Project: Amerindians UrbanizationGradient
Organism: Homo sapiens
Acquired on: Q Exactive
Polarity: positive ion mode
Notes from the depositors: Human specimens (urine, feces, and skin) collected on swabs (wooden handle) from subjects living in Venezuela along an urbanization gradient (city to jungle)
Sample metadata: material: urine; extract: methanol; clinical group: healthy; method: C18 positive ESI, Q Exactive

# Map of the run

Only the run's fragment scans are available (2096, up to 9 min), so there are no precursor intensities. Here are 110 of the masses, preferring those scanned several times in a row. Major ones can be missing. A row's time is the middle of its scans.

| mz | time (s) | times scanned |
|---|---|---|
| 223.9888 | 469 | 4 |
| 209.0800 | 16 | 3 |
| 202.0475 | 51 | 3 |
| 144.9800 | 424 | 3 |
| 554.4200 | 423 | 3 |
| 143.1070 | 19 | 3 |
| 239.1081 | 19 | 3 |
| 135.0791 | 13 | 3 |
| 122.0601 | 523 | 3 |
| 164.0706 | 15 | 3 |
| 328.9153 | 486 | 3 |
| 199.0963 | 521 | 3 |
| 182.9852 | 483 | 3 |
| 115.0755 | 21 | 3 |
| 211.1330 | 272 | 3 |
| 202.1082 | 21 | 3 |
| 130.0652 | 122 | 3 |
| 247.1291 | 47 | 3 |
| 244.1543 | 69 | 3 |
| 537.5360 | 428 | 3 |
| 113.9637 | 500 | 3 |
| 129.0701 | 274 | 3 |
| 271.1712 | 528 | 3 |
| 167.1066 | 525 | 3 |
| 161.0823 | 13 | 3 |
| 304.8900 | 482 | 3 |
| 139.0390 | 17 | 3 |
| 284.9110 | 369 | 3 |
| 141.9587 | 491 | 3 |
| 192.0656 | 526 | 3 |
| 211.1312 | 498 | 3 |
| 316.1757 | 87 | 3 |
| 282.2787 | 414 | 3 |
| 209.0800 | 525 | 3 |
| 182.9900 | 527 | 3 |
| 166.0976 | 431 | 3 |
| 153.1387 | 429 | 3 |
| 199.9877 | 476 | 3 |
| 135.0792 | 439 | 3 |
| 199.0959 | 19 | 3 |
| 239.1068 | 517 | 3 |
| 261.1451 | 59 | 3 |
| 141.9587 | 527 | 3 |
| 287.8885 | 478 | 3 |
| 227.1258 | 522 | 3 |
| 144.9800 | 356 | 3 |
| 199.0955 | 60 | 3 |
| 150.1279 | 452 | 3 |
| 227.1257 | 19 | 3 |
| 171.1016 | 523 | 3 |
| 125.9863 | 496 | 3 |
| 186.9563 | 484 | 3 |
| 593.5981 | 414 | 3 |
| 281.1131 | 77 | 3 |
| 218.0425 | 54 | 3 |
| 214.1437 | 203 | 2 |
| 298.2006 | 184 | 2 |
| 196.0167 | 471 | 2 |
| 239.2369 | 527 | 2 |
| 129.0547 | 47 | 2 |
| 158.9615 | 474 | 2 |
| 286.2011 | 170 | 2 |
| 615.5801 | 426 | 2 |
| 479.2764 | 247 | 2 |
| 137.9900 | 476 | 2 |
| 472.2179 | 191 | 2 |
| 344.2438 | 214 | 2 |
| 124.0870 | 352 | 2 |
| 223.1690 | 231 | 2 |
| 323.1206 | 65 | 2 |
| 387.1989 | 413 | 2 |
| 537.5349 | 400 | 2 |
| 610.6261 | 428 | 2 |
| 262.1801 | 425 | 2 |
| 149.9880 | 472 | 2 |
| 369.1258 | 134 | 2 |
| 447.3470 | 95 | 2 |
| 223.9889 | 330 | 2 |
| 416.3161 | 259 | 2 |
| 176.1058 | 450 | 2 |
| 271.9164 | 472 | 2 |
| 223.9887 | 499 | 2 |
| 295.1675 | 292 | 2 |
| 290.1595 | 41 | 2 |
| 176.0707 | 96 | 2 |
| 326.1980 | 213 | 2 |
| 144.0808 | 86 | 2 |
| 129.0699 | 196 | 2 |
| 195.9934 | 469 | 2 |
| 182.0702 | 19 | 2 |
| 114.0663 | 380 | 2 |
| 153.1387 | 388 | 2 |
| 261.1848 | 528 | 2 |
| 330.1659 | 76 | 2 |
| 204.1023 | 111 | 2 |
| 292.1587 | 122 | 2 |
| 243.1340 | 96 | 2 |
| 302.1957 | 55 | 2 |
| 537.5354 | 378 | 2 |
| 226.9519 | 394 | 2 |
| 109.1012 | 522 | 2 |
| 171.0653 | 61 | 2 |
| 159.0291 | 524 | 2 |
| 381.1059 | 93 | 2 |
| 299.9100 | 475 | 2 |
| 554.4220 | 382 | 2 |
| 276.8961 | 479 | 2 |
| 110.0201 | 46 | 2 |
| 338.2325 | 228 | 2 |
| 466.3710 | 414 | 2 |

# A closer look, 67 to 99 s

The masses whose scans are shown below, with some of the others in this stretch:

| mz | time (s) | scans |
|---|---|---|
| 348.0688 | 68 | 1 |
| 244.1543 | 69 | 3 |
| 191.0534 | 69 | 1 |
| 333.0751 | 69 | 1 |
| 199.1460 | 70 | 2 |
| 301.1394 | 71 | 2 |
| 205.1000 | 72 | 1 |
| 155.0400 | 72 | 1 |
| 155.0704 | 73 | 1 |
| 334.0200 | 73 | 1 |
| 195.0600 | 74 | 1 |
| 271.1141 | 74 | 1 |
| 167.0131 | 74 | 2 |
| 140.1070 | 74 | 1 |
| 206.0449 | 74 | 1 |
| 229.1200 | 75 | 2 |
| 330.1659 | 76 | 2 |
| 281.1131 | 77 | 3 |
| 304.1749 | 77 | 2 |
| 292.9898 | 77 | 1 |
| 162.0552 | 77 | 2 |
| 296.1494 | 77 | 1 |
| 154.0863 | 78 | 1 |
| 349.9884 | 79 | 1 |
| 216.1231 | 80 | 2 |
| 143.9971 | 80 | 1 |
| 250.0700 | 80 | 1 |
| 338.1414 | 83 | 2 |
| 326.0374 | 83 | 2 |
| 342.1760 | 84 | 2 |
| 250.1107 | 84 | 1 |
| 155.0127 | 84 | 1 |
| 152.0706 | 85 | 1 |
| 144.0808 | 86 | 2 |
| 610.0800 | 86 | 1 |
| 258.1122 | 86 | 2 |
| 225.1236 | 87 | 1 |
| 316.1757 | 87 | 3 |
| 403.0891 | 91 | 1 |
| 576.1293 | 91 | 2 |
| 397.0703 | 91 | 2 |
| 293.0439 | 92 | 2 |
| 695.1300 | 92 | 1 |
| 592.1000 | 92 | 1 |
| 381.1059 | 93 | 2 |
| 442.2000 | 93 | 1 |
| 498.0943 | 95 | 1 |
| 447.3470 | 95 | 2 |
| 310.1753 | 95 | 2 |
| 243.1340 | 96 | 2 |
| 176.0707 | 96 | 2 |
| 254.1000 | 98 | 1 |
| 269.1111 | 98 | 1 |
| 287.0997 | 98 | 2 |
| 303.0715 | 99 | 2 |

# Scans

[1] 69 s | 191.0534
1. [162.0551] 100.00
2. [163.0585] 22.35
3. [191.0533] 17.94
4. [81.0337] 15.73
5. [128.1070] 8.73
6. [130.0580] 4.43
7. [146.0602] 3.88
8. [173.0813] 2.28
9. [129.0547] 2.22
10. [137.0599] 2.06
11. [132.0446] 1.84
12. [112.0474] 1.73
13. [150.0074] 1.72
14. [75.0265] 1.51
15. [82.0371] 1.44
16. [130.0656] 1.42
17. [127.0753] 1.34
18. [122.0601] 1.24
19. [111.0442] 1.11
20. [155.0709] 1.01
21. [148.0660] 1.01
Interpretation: Likely Kynurenic acid, O=C(O)c1cc(=O)c2ccccc2[nH]1 (C10H7NO3, [M+H]+). The selected precursor is its M+1 isotope peak.

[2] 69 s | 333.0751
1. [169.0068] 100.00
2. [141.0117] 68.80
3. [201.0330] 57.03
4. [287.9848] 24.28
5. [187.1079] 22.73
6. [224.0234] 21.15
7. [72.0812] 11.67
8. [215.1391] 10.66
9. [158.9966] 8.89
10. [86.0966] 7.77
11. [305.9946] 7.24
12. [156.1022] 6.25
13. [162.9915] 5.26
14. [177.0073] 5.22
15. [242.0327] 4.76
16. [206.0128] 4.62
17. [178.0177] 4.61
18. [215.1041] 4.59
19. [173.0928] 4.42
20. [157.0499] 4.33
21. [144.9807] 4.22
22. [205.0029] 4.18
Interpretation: Likely COC(=O)Cc1cn(C2OC(CO)C(O)C2O)c(=S)[nH]c1=O (C12H16N2O7S, [M+H]+). Likely class: Pyrimidine nucleosides.
Chance of each structure: COC(=O)Cc1cn(C2OC(CO)C(O)C2O)c(=S)[nH]c1=O as [M+H]+ 70%; COC(=O)CSc1[nH]c(=O)cc[n+]1C1OC(CO)C(O)C1O as [M+H]+ 4%; other 26%
Peak formulas, by exact mass: m/z 72.0812 C4H10N+; m/z 86.0966 C5H12N+; m/z 141.0117 C5H5N2OS+; m/z 144.9807 CH5O6S+; m/z 156.1022 C8H14NO2+; m/z 157.0499 C7H9O4+; m/z 158.9966 C2H7O6S+; m/z 169.0068 C6H5N2O2S+; m/z 173.0928 C7H13N2O3+; m/z 178.0177 C5H8NO4S+; m/z 187.1079 C8H15N2O3+; m/z 201.0330 C7H9N2O3S+; m/z 206.0128 C6H8NO5S+; m/z 224.0234 C6H10NO6S+; m/z 242.0327 C6H12NO7S+ loss of C6H5N

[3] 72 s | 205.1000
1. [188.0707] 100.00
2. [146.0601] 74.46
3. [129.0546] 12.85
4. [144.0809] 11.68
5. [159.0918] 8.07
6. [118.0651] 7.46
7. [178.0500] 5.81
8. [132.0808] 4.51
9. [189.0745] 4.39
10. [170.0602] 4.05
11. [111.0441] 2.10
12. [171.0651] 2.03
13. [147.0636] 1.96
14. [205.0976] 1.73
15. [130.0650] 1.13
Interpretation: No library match. No formula scored well.

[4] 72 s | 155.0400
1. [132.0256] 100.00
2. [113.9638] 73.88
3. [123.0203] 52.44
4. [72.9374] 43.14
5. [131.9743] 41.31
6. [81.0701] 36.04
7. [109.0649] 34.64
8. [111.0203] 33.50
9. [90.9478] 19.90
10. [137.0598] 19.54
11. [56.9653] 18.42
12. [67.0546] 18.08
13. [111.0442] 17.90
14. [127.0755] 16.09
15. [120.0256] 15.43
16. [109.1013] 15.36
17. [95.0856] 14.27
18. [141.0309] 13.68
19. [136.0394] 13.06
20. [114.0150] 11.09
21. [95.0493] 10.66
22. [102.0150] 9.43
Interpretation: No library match. No formula scored well. Fragments with one fitting formula: 109.0649 C7H9O+, 95.0493 C6H7O+, 81.0701 C6H9+.

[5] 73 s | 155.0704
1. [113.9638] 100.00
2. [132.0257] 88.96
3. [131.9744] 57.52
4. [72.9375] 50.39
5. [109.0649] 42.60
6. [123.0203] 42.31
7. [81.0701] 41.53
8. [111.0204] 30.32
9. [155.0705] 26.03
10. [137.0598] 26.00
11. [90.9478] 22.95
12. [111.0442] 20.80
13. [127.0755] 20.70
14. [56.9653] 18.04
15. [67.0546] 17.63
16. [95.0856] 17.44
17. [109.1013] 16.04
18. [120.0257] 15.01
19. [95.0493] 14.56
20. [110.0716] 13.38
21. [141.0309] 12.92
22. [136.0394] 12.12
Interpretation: Ion C8H11O3+, likely [M+H]+ of C8H10O3; structure open. Some main peaks are unassigned, so the spectrum may be mixed.

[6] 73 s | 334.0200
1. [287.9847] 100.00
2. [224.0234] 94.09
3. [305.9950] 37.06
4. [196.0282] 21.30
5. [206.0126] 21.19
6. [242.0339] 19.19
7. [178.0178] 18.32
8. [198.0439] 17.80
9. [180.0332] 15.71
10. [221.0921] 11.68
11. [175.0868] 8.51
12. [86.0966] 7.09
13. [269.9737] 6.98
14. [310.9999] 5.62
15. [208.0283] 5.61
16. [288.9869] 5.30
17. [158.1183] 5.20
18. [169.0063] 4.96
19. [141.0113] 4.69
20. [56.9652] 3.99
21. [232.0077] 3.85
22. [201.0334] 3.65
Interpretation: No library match. No formula scored well. Fragments with one fitting formula: 86.0966 C5H12N+.

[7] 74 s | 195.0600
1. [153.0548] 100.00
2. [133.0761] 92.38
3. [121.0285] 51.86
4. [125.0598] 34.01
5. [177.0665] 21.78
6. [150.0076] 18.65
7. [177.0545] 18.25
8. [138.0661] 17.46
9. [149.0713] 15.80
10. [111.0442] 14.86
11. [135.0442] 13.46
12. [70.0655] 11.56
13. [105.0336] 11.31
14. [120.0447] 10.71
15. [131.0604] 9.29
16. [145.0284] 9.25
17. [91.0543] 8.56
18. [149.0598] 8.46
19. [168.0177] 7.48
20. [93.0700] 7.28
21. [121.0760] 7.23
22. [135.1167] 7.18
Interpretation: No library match. No formula scored well. Fragments with one fitting formula: 133.0761 C8H9N2+, 131.0604 C8H7N2+, 121.0760 C7H9N2+, 93.0700 C7H9+, 91.0543 C7H7+, 70.0655 C4H8N+.

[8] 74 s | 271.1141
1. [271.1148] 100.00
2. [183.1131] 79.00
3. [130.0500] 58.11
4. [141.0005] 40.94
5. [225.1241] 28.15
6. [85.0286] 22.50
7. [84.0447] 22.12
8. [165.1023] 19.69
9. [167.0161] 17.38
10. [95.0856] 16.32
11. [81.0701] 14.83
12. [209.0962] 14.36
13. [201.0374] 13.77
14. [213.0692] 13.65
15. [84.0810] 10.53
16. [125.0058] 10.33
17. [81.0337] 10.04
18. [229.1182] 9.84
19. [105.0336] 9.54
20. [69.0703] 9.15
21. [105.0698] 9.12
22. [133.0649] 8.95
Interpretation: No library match. No formula scored well. Fragments with one fitting formula: 105.0698 C8H9+, 95.0856 C7H11+, 85.0286 C4H5O2+, 81.0701 C6H9+, 81.0337 C5H5O+, 69.0703 C5H9+.

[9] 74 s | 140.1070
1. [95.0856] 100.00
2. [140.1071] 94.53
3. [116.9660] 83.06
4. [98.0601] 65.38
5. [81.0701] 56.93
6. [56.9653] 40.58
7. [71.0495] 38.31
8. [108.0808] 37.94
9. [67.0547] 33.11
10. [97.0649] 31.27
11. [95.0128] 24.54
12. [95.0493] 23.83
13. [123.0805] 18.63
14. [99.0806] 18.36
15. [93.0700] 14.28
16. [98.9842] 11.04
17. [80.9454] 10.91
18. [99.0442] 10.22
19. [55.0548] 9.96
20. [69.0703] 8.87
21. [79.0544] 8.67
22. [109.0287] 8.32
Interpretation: Ion C8H14NO+, likely [M+H]+ of C8H13NO; structure open.
Peak formulas, by exact mass: m/z 55.0548 C4H7+ loss of C4H7NO; m/z 67.0547 C5H7+ loss of C3H7NO; m/z 69.0703 C5H9+ loss of C3H5NO; m/z 71.0495 C4H7O+ loss of C4H7N; m/z 79.0544 C6H7+ loss of C2H7NO; m/z 81.0701 C6H9+ loss of C2H5NO; m/z 93.0700 C7H9+ loss of CH5NO; m/z 95.0493 C6H7O+ loss of C2H7N; m/z 95.0856 C7H11+ loss of CH3NO; m/z 97.0649 C6H9O+ loss of C2H5N; m/z 98.0601 C5H8NO+ loss of C3H6; m/z 99.0806 C6H11O+ loss of C2H3N; m/z 108.0808 C7H10N+ loss of CH4O; m/z 123.0805 C8H11O+ loss of NH3; m/z 140.1071 precursor

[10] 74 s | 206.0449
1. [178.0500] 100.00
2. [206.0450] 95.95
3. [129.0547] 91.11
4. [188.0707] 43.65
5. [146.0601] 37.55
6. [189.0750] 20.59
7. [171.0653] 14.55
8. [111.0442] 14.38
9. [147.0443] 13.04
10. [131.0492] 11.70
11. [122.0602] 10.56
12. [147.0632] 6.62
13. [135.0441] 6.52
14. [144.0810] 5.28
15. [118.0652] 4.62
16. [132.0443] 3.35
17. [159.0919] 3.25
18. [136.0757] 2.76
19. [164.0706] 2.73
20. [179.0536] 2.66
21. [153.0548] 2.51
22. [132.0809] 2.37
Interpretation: The ion is C10H8NO4+.

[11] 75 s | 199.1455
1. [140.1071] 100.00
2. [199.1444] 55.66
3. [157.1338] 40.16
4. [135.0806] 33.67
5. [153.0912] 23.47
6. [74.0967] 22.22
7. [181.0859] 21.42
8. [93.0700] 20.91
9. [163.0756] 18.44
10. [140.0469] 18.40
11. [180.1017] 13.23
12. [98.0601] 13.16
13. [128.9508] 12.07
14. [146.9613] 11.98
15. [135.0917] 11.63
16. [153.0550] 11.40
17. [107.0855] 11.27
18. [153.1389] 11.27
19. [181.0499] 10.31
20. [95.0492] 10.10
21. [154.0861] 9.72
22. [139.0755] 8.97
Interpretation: Ion C10H19N2O2+, likely [M+H]+ of C10H18N2O2; structure open.
Peak formulas, by exact mass: m/z 74.0967 C4H12N+; m/z 93.0700 C7H9+; m/z 95.0492 C6H7O+; m/z 98.0601 C5H8NO+; m/z 107.0855 C8H11+ loss of C2H8N2O2; m/z 135.0806 C9H11O+; m/z 135.0917 C8H11N2+; m/z 139.0755 C8H11O2+ loss of C2H8N2; m/z 140.1071 C8H14NO+ loss of C2H5NO; m/z 153.0912 C9H13O2+ loss of CH6N2; m/z 153.1389 C9H17N2+ loss of CH2O2; m/z 154.0861 C8H12NO2+ loss of C2H7N; m/z 157.1338 C8H17N2O+ loss of C2H2O; m/z 199.1444 precursor

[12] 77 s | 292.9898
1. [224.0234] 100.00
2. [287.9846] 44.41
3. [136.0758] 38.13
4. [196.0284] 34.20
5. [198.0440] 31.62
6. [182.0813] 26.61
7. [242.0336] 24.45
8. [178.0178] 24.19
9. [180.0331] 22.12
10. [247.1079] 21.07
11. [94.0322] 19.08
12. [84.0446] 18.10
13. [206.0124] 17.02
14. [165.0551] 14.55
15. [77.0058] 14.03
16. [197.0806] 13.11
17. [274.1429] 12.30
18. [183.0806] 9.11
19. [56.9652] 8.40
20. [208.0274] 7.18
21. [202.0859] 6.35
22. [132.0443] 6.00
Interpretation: Reads as calcium adduct ion (CaC10H9N2O4S+).

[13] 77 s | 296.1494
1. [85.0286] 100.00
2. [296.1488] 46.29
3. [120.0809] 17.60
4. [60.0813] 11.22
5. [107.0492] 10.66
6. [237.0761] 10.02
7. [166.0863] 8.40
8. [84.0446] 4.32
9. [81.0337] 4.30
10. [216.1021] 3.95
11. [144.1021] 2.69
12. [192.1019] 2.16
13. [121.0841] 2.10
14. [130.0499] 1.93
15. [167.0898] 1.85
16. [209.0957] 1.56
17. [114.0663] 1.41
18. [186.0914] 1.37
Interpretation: Ion C15H22NO5+, likely [M+H]+ of C15H21NO5; structure open.
Chance of each structure for C15H21NO5 [M+H]+: 4-hydroxyphenylacetoylcarnitine, C[N+](C)(C)CC(CC(=O)[O-])OC(=O)Cc1ccc(O)cc1 25%; C[N+](C)(C)CC(CC(=O)[O-])OC(=O)Cc1cccc(O)c1 (in silico) 3%; other 72%
Peak formulas, by exact mass: m/z 60.0813 C3H10N+; m/z 81.0337 C5H5O+; m/z 84.0446 C4H6NO+; m/z 85.0286 C4H5O2+; m/z 107.0492 C7H7O+; m/z 120.0809 C8H10N+; m/z 166.0863 C9H12NO2+; m/z 237.0761 C12H13O5+ loss of C3H9N; m/z 296.1488 precursor

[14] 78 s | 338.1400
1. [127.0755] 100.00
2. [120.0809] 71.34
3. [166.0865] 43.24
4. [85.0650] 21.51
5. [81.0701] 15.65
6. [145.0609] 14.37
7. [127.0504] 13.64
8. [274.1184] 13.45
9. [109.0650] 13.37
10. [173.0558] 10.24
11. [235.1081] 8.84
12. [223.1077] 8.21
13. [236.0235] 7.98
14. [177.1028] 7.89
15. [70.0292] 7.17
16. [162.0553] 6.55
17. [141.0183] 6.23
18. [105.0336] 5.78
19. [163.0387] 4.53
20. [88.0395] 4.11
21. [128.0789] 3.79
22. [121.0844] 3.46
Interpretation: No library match. No formula scored well. Fragments with one fitting formula: 173.0558 C6H9N2O4+, 145.0609 C5H9N2O3+, 127.0755 C7H11O2+, 127.0504 C5H7N2O2+, 120.0809 C8H10N+, 109.0650 C7H9O+, 85.0650 C5H9O+, 81.0701 C6H9+, 70.0292 C3H4NO+. Possible markers: 120.0809 (phenylalanine immonium).

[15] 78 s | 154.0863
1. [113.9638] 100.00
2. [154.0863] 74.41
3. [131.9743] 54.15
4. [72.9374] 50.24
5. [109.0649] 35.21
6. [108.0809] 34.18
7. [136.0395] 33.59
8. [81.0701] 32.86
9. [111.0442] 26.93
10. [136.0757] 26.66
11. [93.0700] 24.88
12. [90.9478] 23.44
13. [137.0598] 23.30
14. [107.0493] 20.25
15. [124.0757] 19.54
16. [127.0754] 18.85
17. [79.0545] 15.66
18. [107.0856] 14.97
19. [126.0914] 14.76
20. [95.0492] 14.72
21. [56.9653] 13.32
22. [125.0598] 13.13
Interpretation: Ion formula probably C8H12NO2+.
Peak formulas, by exact mass: m/z 79.0545 C6H7+ loss of C2H5NO2; m/z 81.0701 C6H9+ loss of C2H3NO2; m/z 93.0700 C7H9+ loss of CH3NO2; m/z 95.0492 C6H7O+ loss of C2H5NO; m/z 107.0493 C7H7O+ loss of CH5NO; m/z 108.0809 C7H10N+ loss of CH2O2; m/z 109.0649 C7H9O+ loss of CH3NO; m/z 111.0442 C6H7O2+ loss of C2H5N; m/z 124.0757 C7H10NO+ loss of CH2O; m/z 125.0598 C7H9O2+ loss of CH3N; m/z 126.0914 C7H12NO+ loss of CO; m/z 127.0754 C7H11O2+ loss of HCN; m/z 136.0757 C8H10NO+ loss of H2O; m/z 137.0598 C8H9O2+ loss of NH3; m/z 154.0863 precursor

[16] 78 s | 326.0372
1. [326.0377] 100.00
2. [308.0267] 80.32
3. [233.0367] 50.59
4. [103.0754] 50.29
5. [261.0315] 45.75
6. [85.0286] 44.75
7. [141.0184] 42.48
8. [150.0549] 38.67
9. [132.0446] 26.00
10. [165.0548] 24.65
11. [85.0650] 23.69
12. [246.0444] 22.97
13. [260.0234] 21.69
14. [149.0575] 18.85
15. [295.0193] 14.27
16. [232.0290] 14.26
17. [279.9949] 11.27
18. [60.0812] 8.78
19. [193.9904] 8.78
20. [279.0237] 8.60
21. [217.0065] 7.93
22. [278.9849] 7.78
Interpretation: Likely Urothion, CSc1c(C(O)CO)sc2nc3nc(N)[nH]c(=O)c3nc12 (C11H11N5O3S2, [M+H]+).
Chance of each structure for C11H11N5O3S2 [M+H]+: Urothion, CSc1c(C(O)CO)sc2nc3nc(N)[nH]c(=O)c3nc12 74%; other 26%
Peak formulas, by exact mass: m/z 85.0286 C4H5O2+; m/z 85.0650 C5H9O+; m/z 132.0446 C8H6NO+; m/z 150.0549 C8H8NO2+; m/z 232.0290 C9H6N5OS+ loss of C2H6O2S; m/z 233.0367 C9H7N5OS+•; m/z 246.0444 C10H8N5OS+ loss of CH4O2S; m/z 260.0234 C10H6N5O2S+; m/z 261.0315 C10H7N5O2S+•; m/z 279.0237 C10H9N5OS2+•; m/z 279.9949 C9H6N5O2S2+ loss of C2H6O; m/z 295.0193 C10H9N5O2S2+•; m/z 308.0267 C11H10N5O2S2+ loss of H2O; m/z 326.0377 precursor

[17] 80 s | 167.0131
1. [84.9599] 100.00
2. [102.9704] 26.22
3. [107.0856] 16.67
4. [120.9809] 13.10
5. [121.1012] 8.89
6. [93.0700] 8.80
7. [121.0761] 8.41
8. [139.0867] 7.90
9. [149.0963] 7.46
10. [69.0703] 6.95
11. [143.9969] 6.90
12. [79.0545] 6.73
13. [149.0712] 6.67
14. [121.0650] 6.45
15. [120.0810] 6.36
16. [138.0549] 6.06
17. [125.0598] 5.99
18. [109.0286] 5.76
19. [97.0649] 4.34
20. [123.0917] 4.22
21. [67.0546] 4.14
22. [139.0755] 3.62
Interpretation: Reads as calcium adduct ion (CaC5H7N2O2+). A better scan would help confirm this.

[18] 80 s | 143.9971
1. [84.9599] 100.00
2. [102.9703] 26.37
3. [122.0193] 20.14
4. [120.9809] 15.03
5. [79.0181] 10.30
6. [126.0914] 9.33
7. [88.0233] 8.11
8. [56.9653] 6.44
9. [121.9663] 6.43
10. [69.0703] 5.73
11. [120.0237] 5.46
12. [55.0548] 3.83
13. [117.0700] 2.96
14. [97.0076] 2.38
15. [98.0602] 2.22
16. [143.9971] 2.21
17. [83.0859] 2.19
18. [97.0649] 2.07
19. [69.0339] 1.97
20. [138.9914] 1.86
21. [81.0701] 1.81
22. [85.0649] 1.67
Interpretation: Reads as inorganic or metal-containing ion.

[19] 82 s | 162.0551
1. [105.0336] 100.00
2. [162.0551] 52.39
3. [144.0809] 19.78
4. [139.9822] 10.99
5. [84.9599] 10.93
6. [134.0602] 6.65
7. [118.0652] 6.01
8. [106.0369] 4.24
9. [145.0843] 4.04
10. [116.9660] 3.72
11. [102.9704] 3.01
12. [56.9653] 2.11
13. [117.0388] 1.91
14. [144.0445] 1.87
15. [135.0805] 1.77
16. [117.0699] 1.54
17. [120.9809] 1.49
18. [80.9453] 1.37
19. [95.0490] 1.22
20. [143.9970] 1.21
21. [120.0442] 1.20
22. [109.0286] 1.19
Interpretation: The ion is C9H8NO2+.
Chance of each structure for C9H9NO3 [M+H-H2O]+: Hippuric acid, O=C(O)CNC(=O)c1ccccc1 33%; other 67%
Peak formulas, by exact mass: m/z 105.0336 C7H5O+ loss of C2H3NO; m/z 118.0652 C8H8N+ loss of CO2; m/z 134.0602 C8H8NO+ loss of CO; m/z 162.0551 precursor

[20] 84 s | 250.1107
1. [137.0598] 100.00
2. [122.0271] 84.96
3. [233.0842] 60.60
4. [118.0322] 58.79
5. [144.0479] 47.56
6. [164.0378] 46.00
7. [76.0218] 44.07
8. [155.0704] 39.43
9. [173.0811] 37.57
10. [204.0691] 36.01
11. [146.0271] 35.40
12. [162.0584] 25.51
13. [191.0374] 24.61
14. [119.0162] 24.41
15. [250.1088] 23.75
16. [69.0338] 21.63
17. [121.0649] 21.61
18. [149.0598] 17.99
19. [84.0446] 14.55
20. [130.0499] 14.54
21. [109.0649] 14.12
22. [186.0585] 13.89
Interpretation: Ion formula probably C10H20NO4S+.
Peak formulas, by exact mass: m/z 69.0338 C4H5O+; m/z 76.0218 C2H6NS+; m/z 84.0446 C4H6NO+; m/z 109.0649 C7H9O+; m/z 118.0322 C4H8NOS+; m/z 119.0162 C4H7O2S+; m/z 121.0649 C8H9O+; m/z 122.0271 C3H8NO2S+; m/z 130.0499 C5H8NO3+; m/z 137.0598 C8H9O2+; m/z 144.0479 C6H10NOS+; m/z 146.0271 C5H8NO2S+; m/z 149.0598 C9H9O2+; m/z 155.0704 C8H11O3+; m/z 162.0584 C6H12NO2S+ loss of C4H8O2; m/z 164.0378 C5H10NO3S+ loss of C5H10O; m/z 173.0811 C8H13O4+ loss of C2H7NS; m/z 186.0585 C8H12NO2S+; m/z 191.0374 C7H11O4S+ loss of C3H9N; m/z 204.0691 C8H14NO3S+ loss of C2H6O; m/z 233.0842 C10H17O4S+ loss of NH3; m/z 250.1088 precursor

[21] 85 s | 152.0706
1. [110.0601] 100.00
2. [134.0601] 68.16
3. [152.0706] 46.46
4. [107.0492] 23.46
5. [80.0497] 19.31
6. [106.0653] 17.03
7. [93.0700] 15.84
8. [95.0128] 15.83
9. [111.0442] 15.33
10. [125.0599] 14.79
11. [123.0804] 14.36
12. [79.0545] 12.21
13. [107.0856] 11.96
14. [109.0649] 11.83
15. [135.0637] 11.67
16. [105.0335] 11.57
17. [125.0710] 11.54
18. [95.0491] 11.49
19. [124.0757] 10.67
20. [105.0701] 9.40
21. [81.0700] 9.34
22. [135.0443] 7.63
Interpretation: The ion is C8H10NO2+.
Peak formulas, by exact mass: m/z 79.0545 C6H7+ loss of C2H3NO2; m/z 80.0497 C5H6N+ loss of C3H4O2; m/z 81.0700 C6H9+ loss of C2HNO2; m/z 93.0700 C7H9+ loss of CHNO2; m/z 95.0128 C5H3O2+ loss of C3H7N; m/z 95.0491 C6H7O+ loss of C2H3NO; m/z 105.0335 C7H5O+ loss of CH5NO; m/z 106.0653 C7H8N+ loss of CH2O2; m/z 107.0492 C7H7O+ loss of CH3NO; m/z 109.0649 C7H9O+ loss of HNCO; m/z 110.0601 C6H8NO+ loss of C2H2O; m/z 111.0442 C6H7O2+ loss of C2H3N; m/z 124.0757 C7H10NO+ loss of CO; m/z 125.0599 C7H9O2+ loss of HCN; m/z 134.0601 C8H8NO+ loss of H2O; m/z 135.0443 C8H7O2+ loss of NH3; m/z 152.0706 precursor

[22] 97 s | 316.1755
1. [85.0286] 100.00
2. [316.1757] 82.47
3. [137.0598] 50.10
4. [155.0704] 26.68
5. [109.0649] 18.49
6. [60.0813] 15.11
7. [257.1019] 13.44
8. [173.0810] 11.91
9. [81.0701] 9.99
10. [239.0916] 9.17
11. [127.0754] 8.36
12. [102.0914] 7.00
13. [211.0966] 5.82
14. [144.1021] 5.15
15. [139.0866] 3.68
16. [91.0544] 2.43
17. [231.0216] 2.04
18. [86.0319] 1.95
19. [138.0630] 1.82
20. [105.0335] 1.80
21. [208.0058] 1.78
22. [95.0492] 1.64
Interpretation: Level 3: CAR 8:2;O2 | C15H25NO6 | [M+H]+.
Peak formulas, by exact mass: m/z 60.0813 C3H10N+; m/z 81.0701 C6H9+; m/z 85.0286 C4H5O2+; m/z 102.0914 C5H12NO+; m/z 109.0649 C7H9O+; m/z 127.0754 C7H11O2+; m/z 137.0598 C8H9O2+; m/z 144.1021 C7H14NO2+; m/z 155.0704 C8H11O3+; m/z 173.0810 C8H13O4+; m/z 211.0966 C11H15O4+; m/z 239.0916 C12H15O5+; m/z 257.1019 C12H17O6+ loss of C3H9N; m/z 316.1757 precursor

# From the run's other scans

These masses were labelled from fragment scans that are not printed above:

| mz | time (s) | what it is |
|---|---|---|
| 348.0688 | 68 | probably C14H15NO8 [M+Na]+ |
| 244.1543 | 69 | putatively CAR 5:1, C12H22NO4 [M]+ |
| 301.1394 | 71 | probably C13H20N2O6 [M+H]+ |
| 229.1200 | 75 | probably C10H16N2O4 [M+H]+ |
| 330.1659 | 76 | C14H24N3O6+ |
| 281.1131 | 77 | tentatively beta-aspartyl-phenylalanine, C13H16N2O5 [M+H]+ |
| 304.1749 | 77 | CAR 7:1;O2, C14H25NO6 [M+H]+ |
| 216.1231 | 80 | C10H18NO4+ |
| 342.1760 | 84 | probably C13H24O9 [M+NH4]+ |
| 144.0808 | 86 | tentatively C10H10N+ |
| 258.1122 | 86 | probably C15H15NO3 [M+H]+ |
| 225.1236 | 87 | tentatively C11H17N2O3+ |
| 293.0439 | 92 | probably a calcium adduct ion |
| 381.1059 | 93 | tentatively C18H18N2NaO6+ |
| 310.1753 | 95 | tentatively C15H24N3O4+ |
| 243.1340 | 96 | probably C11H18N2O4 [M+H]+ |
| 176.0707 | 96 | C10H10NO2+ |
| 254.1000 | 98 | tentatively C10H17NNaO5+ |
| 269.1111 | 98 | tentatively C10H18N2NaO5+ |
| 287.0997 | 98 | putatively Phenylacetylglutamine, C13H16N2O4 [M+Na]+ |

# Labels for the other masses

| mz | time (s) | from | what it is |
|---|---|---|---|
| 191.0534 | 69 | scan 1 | perhaps an isotope peak of C10H8NO3+ |
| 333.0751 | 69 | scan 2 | likely COC(=O)Cc1cn(C2OC(CO)C(O)C2O)c(=S)[nH]c1=O, C12H16N2O7S [M+H]+ |
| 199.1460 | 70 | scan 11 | probably C10H18N2O2 [M+H]+ |
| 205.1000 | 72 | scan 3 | no label |
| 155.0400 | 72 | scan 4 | no label |
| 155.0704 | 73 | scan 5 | probably C8H10O3 [M+H]+ (the spectrum may be mixed) |
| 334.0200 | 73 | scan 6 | no label |
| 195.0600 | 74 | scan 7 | no label |
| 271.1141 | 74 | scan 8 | no label |
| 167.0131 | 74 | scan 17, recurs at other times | probably a calcium adduct ion (perhaps background, or a peak's tail) |
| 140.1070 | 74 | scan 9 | probably C8H13NO [M+H]+ |
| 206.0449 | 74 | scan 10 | probably C10H8NO4+ |
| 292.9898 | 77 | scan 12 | probably a calcium adduct ion |
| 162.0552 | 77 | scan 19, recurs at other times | C9H8NO2+ (perhaps background, or a peak's tail) |
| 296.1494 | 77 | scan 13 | probably C15H21NO5 [M+H]+ |
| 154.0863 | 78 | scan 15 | tentatively C8H12NO2+ |
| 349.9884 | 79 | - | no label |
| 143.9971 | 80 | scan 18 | probably an inorganic or metal-containing ion |
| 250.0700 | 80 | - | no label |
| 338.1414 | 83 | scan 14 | no label |
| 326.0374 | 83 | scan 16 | likely Urothion, C11H11N5O3S2 [M+H]+ |
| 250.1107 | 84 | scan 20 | tentatively C10H20NO4S+ |
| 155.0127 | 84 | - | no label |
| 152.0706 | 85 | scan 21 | C8H10NO2+ |
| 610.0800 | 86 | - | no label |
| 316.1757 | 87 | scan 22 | CAR 8:2;O2, C15H25NO6 [M+H]+ |
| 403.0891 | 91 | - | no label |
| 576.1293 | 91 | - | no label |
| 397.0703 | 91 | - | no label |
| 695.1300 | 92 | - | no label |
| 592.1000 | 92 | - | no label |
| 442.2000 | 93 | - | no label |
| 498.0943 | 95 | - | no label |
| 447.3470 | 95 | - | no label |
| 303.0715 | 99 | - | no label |